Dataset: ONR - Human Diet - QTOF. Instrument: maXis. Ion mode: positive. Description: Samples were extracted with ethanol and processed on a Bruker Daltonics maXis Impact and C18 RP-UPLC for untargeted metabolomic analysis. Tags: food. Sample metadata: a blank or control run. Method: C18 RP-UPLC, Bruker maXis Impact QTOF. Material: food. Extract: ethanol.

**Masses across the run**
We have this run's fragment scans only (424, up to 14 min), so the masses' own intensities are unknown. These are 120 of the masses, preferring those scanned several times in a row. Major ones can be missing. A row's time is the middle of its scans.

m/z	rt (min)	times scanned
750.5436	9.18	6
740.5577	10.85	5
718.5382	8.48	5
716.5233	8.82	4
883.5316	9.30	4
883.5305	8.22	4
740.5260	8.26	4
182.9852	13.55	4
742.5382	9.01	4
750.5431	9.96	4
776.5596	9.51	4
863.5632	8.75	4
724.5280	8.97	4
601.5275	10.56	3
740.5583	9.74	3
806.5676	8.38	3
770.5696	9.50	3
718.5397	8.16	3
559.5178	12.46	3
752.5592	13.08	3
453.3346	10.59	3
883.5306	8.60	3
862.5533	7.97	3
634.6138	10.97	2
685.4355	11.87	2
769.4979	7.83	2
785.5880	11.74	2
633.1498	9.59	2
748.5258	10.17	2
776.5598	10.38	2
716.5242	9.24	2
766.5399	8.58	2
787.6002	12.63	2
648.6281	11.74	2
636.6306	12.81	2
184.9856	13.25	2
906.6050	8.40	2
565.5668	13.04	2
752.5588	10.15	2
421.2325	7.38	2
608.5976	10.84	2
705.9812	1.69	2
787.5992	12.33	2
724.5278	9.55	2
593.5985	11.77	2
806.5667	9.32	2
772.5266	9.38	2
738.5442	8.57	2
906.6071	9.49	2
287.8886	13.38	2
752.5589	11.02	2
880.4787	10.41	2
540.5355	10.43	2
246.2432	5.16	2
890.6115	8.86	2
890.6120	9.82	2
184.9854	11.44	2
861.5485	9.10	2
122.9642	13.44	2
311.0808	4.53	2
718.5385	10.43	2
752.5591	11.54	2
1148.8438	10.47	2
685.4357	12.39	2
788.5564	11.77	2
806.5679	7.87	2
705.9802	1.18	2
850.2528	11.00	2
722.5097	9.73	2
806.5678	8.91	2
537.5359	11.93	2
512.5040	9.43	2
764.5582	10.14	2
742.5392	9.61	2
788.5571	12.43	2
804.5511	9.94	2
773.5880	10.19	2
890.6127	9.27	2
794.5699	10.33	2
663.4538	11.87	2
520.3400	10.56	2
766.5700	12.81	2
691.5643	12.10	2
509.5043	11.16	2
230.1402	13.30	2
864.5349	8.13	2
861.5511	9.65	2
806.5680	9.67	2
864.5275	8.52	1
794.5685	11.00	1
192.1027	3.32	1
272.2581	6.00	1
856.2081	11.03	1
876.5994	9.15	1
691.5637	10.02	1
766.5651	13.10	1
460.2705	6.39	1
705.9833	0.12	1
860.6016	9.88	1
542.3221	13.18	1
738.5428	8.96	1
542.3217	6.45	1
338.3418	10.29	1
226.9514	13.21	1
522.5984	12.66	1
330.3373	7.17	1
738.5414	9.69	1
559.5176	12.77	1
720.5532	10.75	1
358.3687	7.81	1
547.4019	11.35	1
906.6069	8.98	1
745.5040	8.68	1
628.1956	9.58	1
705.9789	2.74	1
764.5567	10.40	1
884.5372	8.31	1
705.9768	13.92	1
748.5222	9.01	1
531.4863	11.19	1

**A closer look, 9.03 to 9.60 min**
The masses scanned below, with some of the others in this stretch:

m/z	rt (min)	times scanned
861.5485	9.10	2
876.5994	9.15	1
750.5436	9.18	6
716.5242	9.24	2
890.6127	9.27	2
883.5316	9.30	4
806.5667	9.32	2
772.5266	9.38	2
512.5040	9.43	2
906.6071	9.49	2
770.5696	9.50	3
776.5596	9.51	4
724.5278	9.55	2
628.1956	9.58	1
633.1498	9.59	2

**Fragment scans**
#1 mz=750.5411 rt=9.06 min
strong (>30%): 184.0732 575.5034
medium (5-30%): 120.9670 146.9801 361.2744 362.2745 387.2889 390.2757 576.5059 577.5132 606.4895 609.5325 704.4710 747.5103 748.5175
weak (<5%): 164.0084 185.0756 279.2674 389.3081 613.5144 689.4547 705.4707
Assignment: Ion formula C43H77NO7P+; adduct and structure open. Likely class: Glycerophospholipids.
Annotated peaks:
606.4895: C40H64NO3+
575.5034: C37H67O4+
390.2757: C20H41NO4P+
387.2889: C25H39O3+
361.2744: C23H37O3+
279.2674: C19H35O+

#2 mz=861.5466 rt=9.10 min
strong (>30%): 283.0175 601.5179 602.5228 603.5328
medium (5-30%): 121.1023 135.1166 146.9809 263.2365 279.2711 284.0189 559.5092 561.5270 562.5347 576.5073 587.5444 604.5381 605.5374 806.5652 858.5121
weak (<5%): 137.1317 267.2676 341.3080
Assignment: C45H82O13P+; most likely C45H81O13P as [M+H]+. No structure assigned.
Annotated peaks:
603.5328: C39H71O4+
601.5179: C39H69O4+
559.5092: C37H67O3+
267.2676: C18H35O+
263.2365: C18H31O+
137.1317: C10H17+
135.1166: C10H15+

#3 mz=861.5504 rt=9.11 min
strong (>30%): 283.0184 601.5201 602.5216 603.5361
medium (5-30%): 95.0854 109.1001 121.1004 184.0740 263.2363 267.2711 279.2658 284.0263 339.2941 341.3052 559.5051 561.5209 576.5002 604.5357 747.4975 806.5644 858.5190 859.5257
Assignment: C45H82O13P+; most likely C45H81O13P as [M+H]+. No structure assigned.
Annotated peaks:
747.4975: C43H72O8P+
603.5361: C39H71O4+
601.5201: C39H69O4+
341.3052: C21H41O3+
263.2363: C18H31O+
121.1004: C9H13+
95.0854: C7H11+

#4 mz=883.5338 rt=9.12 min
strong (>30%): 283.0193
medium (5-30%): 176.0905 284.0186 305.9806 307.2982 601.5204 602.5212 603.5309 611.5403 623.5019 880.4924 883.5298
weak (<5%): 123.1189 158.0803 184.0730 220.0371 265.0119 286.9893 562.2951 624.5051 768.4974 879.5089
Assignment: Probably PI 36:3, C45H81O13P, as [M+Na]+.
Annotated peaks:
883.5298: C45H81NaO13P+ (precursor)
611.5403: C41H71O3+
603.5309: C37H72NaO4+
601.5204: C39H69O4+
307.2982: C19H40NaO+
283.0193: C6H13NaO9P+

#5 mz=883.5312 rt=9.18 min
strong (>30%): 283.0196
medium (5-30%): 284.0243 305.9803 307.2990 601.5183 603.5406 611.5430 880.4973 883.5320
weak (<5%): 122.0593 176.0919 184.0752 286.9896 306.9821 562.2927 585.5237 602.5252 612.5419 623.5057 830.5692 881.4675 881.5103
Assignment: Probably PI 36:3, C45H81O13P, as [M+Na]+.
Annotated peaks:
883.5320: C45H81NaO13P+ (precursor)
623.5057: C41H67O4+
307.2990: C21H39O+
283.0196: C6H13NaO9P+

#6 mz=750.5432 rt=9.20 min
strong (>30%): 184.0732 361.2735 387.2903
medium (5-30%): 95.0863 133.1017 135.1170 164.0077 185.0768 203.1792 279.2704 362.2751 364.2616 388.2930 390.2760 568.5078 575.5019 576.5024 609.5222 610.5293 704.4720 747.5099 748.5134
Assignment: Ion formula C43H77NO7P+; adduct and structure open. Likely class: Glycerophospholipids.
Annotated peaks:
575.5019: C37H67O4+
568.5078: C38H66NO2+
390.2760: C20H41NO4P+
387.2903: C25H39O3+
364.2616: C18H39NO4P+
361.2735: C23H37O3+
203.1792: C15H23+
135.1170: C10H15+
133.1017: C10H13+
95.0863: C7H11+

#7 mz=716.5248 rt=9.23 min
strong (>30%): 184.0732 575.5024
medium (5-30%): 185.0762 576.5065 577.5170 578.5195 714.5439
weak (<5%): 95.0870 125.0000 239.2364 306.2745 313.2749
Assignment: Ion formula C39H75NO8P+; adduct and structure open. Likely class: Glycerophospholipids.
Annotated peaks:
575.5024: C37H67O4+

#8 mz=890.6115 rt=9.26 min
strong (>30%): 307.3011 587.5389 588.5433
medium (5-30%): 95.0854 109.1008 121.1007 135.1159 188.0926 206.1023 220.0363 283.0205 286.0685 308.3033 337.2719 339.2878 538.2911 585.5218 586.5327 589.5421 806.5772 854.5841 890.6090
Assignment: C47H89NO12P+; most likely C47H88NO12P as [M+H]+. No structure assigned. Likely class: Glycerophospholipids.
Annotated peaks:
890.6090: C47H89NO12P+ (precursor)
587.5389: C39H71O3+
586.5327: C35H73NO3P+
286.0685: C8H17NO8P+
283.0205: C8H12O9P+
220.0363: C7H11NO5P+
206.1023: C8H16NO5+
188.0926: C8H14NO4+
135.1159: C10H15+
121.1007: C9H13+
109.1008: C8H13+
95.0854: C7H11+
Chance of each structure for C47H88NO12P [M+H]+:
CCCCCC=CCC=CCCCCCCCC(=O)OC(COCCCCCCCCC=CCCCCCCCC)COP(=O)(O)OCCNCC1(O)OCC(O)C(O)C1O (in silico), p=0.13
something else, p=0.87

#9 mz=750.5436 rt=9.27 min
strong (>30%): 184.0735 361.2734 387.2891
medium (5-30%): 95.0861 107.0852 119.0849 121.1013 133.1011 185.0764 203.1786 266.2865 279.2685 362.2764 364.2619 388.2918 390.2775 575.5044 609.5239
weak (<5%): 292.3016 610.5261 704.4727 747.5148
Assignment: Ion formula C43H77NO7P+; adduct and structure open. Likely class: Glycerophospholipids.
Annotated peaks:
609.5239: C41H69O3+
575.5044: C37H67O4+
390.2775: C20H41NO4P+
387.2891: C25H39O3+
364.2619: C18H39NO4P+
361.2734: C23H37O3+
279.2685: C19H35O+
203.1786: C15H23+
133.1011: C10H13+
121.1013: C9H13+
119.0849: C9H11+
107.0852: C8H11+
95.0861: C7H11+

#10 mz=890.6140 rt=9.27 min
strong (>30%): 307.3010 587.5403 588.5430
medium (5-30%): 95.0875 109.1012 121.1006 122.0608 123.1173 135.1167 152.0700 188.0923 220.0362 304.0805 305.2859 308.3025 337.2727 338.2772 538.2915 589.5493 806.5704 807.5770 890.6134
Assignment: C47H89NO12P+; most likely C47H88NO12P as [M+H]+. No structure assigned. Likely class: Glycerophospholipids.
Annotated peaks:
890.6134: C47H89NO12P+ (precursor)
807.5770: C43H84O11P+ loss of C4H5NO
806.5704: C46H81NO8P+
587.5403: C39H71O3+
337.2727: C21H37O3+
220.0362: C7H11NO5P+
188.0923: C8H14NO4+
152.0700: C8H10NO2+
135.1167: C10H15+
123.1173: C9H15+
122.0608: C7H8NO+
121.1006: C9H13+
109.1012: C8H13+
Chance of each structure for C47H88NO12P [M+H]+:
CCCCCC=CCC=CCCCCCCCC(=O)OC(COCCCCCCCCC=CCCCCCCCC)COP(=O)(O)OCCNCC1(O)OCC(O)C(O)C1O (in silico), p=0.13
something else, p=0.87

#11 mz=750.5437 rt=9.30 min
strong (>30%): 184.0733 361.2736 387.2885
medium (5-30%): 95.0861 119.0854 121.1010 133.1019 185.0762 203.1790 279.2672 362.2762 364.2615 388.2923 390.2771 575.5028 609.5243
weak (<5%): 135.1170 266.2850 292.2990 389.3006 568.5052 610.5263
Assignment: Ion formula C43H77NO7P+; adduct and structure open. Likely class: Glycerophospholipids.
Annotated peaks:
609.5243: C41H69O3+
575.5028: C37H67O4+
390.2771: C20H41NO4P+
387.2885: C25H39O3+
364.2615: C18H39NO4P+
361.2736: C23H37O3+
292.2990: C20H38N+
266.2850: C18H36N+
203.1790: C15H23+
135.1170: C10H15+
133.1019: C10H13+
121.1010: C9H13+
119.0854: C9H11+
95.0861: C7H11+

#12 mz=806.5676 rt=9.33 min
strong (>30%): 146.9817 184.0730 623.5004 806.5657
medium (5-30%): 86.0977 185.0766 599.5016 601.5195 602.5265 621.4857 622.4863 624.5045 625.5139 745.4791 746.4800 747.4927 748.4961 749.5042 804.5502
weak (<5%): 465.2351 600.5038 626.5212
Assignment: C46H81NO8P+; most likely C46H80NO8P as [M+H]+. No structure assigned. Likely class: Glycerophospholipids.
Annotated peaks:
806.5657: C46H81NO8P+ (precursor)
623.5004: C34H72O7P+
602.5265: C35H73NO4P+
601.5195: C39H69O4+
599.5016: C39H67O4+

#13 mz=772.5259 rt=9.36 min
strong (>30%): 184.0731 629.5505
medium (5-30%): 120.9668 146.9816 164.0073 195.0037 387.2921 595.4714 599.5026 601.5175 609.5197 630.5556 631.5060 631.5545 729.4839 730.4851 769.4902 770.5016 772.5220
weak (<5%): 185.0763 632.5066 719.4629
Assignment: Ion formula C43H76NNaO7P+; adduct and structure open. Another ion of the same compound would help confirm this.
Annotated peaks:
772.5220: C43H76NNaO7P+ (precursor)
729.4839: C41H71NaO7P+ loss of C2H5N
631.5060: C41H68NaO3+
195.0037: C3H9NaO6P+
164.0073: C6H5NaO4+•
146.9816: C2H5NaO4P+

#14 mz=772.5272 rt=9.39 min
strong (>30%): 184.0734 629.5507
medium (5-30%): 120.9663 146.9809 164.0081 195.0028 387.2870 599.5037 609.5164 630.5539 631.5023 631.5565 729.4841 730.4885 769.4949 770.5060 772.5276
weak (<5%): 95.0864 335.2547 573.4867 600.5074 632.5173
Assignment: Best ion formula, uncertain: C43H76NNaO7P+. Another ion of the same compound would help confirm this.
Annotated peaks:
772.5276: C43H76NNaO7P+ (precursor)
730.4885: C41H72NaO7P+•
729.4841: C41H71NaO7P+ loss of C2H5N
632.5173: C39H71NO3P+
629.5507: C41H73O4+
599.5037: C39H67O4+
387.2870: C23H40NaO3+
335.2547: C19H36NaO3+
195.0028: C3H9NaO6P+
164.0081: C2H8NNaO4P+
146.9809: C2H5NaO4P+
95.0864: C7H11+

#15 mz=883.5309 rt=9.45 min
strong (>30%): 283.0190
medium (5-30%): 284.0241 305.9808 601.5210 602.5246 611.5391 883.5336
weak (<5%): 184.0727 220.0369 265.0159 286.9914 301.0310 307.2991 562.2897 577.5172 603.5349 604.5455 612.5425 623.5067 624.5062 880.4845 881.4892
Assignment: [M+Na]+ of PI 36:3, C45H81O13P.
Annotated peaks:
883.5336: C45H81NaO13P+ (precursor)
601.5210: C39H69O4+
283.0190: C6H13NaO9P+

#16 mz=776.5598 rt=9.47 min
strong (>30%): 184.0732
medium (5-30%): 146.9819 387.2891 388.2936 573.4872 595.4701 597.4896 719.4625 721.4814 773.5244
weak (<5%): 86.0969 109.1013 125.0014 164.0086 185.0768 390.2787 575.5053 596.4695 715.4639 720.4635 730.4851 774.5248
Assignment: Ion formula C45H79NO7P+; adduct and structure open.
Annotated peaks:
597.4896: C39H65O4+
596.4695: C38H62NO4+
595.4701: C32H68O7P+
573.4872: C37H65O4+
390.2787: C27H36NO+
387.2891: C25H39O3+

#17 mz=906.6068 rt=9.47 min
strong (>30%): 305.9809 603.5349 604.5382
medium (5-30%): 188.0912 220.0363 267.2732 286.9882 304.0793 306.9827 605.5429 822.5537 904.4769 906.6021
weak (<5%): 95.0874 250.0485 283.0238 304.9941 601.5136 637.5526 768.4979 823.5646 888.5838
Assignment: C47H89NO13P+; most likely C47H88NO13P as [M+H]+. No structure assigned. Likely class: Glycerophospholipids.
Annotated peaks:
906.6021: C47H89NO13P+ (precursor)
603.5349: C39H71O4+
304.0793: C8H19NO9P+
250.0485: C8H13NO6P+
220.0363: C7H11NO5P+
188.0912: C8H14NO4+
Chance of each structure for C47H88NO13P [M+H]+:
CCCCCC=CCC=CCCCCCCCC(=O)OC(COC(=O)CCCCCCCCCCCCCCCCC)COP(=O)(O)OCCNCC1(O)OCC(O)C(O)C1O, p=0.46
something else, p=0.54

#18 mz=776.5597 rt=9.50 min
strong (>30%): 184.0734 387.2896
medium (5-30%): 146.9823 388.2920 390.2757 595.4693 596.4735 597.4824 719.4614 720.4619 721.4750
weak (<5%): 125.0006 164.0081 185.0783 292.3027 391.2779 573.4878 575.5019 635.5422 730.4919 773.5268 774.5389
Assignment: Ion formula C45H79NO7P+; adduct and structure open. Likely class: Glycerophospholipids.
Annotated peaks:
635.5422: C43H71O3+
595.4693: C32H68O7P+
575.5019: C37H67O4+
390.2757: C20H41NO4P+
387.2896: C25H39O3+

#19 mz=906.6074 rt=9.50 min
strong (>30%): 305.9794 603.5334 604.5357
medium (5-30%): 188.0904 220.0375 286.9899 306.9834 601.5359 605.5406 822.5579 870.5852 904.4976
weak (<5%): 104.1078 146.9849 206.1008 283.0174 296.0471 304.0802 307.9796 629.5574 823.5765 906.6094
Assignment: C47H89NO13P+; most likely C47H88NO13P as [M+H]+. No structure assigned. Likely class: Glycerophospholipids.
Annotated peaks:
906.6094: C47H89NO13P+ (precursor)
870.5852: C47H85NO11P+ loss of 2 H2O
603.5334: C39H71O4+
307.9796: C8H7NO10P+
304.0802: C8H19NO9P+
220.0375: C7H11NO5P+
146.9849: C4H4O4P+
104.1078: C5H14NO+
Chance of each structure for C47H88NO13P [M+H]+:
CCCCCC=CCC=CCCCCCCCC(=O)OC(COC(=O)CCCCCCCCCCCCCCCCC)COP(=O)(O)OCCNCC1(O)OCC(O)C(O)C1O, p=0.46
something else, p=0.54

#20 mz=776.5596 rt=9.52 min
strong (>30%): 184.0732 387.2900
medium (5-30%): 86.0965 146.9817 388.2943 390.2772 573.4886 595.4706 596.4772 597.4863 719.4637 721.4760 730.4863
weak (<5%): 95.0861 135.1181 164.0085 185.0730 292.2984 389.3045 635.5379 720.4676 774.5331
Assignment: Ion formula C45H79NO7P+; adduct and structure open. Likely class: Glycerophospholipids.
Annotated peaks:
573.4886: C37H65O4+
390.2772: C20H41NO4P+
387.2900: C25H39O3+
86.0965: C5H12N+

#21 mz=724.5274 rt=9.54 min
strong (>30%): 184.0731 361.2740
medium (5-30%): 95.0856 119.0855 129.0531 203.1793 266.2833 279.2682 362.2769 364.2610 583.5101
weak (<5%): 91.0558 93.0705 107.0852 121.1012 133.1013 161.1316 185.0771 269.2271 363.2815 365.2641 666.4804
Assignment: Ion formula C41H75NO7P+; adduct and structure open. Likely class: Glycerophospholipids.
Annotated peaks:
583.5101: C39H67O3+
364.2610: C18H39NO4P+
361.2740: C23H37O3+
279.2682: C19H35O+
269.2271: C20H29+
203.1793: C15H23+
133.1013: C10H13+
121.1012: C9H13+
119.0855: C9H11+
95.0856: C7H11+

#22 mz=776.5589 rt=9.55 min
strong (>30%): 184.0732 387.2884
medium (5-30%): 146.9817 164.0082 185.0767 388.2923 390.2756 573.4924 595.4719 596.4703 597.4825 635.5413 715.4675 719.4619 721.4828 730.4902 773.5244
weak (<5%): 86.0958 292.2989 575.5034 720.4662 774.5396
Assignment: Ion formula C45H79NO7P+; adduct and structure open. Likely class: Glycerophospholipids.
Annotated peaks:
635.5413: C43H71O3+
390.2756: C20H41NO4P+
387.2884: C25H39O3+
86.0958: C5H12N+

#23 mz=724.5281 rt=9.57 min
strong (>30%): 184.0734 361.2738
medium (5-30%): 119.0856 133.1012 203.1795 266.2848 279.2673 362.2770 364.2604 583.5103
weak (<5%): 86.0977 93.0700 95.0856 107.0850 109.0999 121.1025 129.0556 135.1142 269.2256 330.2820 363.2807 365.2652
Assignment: Ion formula C41H75NO7P+; adduct and structure open. Likely class: Glycerophospholipids.
Annotated peaks:
583.5103: C39H67O3+
364.2604: C18H39NO4P+
361.2738: C23H37O3+
266.2848: C18H36N+
203.1795: C15H23+
133.1012: C10H13+
119.0856: C9H11+

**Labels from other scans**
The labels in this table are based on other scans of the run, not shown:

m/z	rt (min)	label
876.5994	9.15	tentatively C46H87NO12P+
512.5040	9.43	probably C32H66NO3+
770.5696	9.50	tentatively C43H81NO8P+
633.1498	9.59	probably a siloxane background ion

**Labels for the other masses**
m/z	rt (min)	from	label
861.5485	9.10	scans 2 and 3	probably C45H81O13P [M+H]+
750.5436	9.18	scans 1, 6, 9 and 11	C43H77NO7P+
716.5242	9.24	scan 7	C39H75NO8P+
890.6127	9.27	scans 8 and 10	probably C47H88NO12P [M+H]+
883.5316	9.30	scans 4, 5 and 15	likely PI 36:3, C45H81O13P [M+Na]+
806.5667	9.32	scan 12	probably C46H80NO8P [M+H]+
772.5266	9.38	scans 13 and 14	probably C43H76NNaO7P+
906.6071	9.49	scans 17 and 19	probably C47H88NO13P [M+H]+
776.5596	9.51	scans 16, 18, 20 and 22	C45H79NO7P+
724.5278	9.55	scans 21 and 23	C41H75NO7P+
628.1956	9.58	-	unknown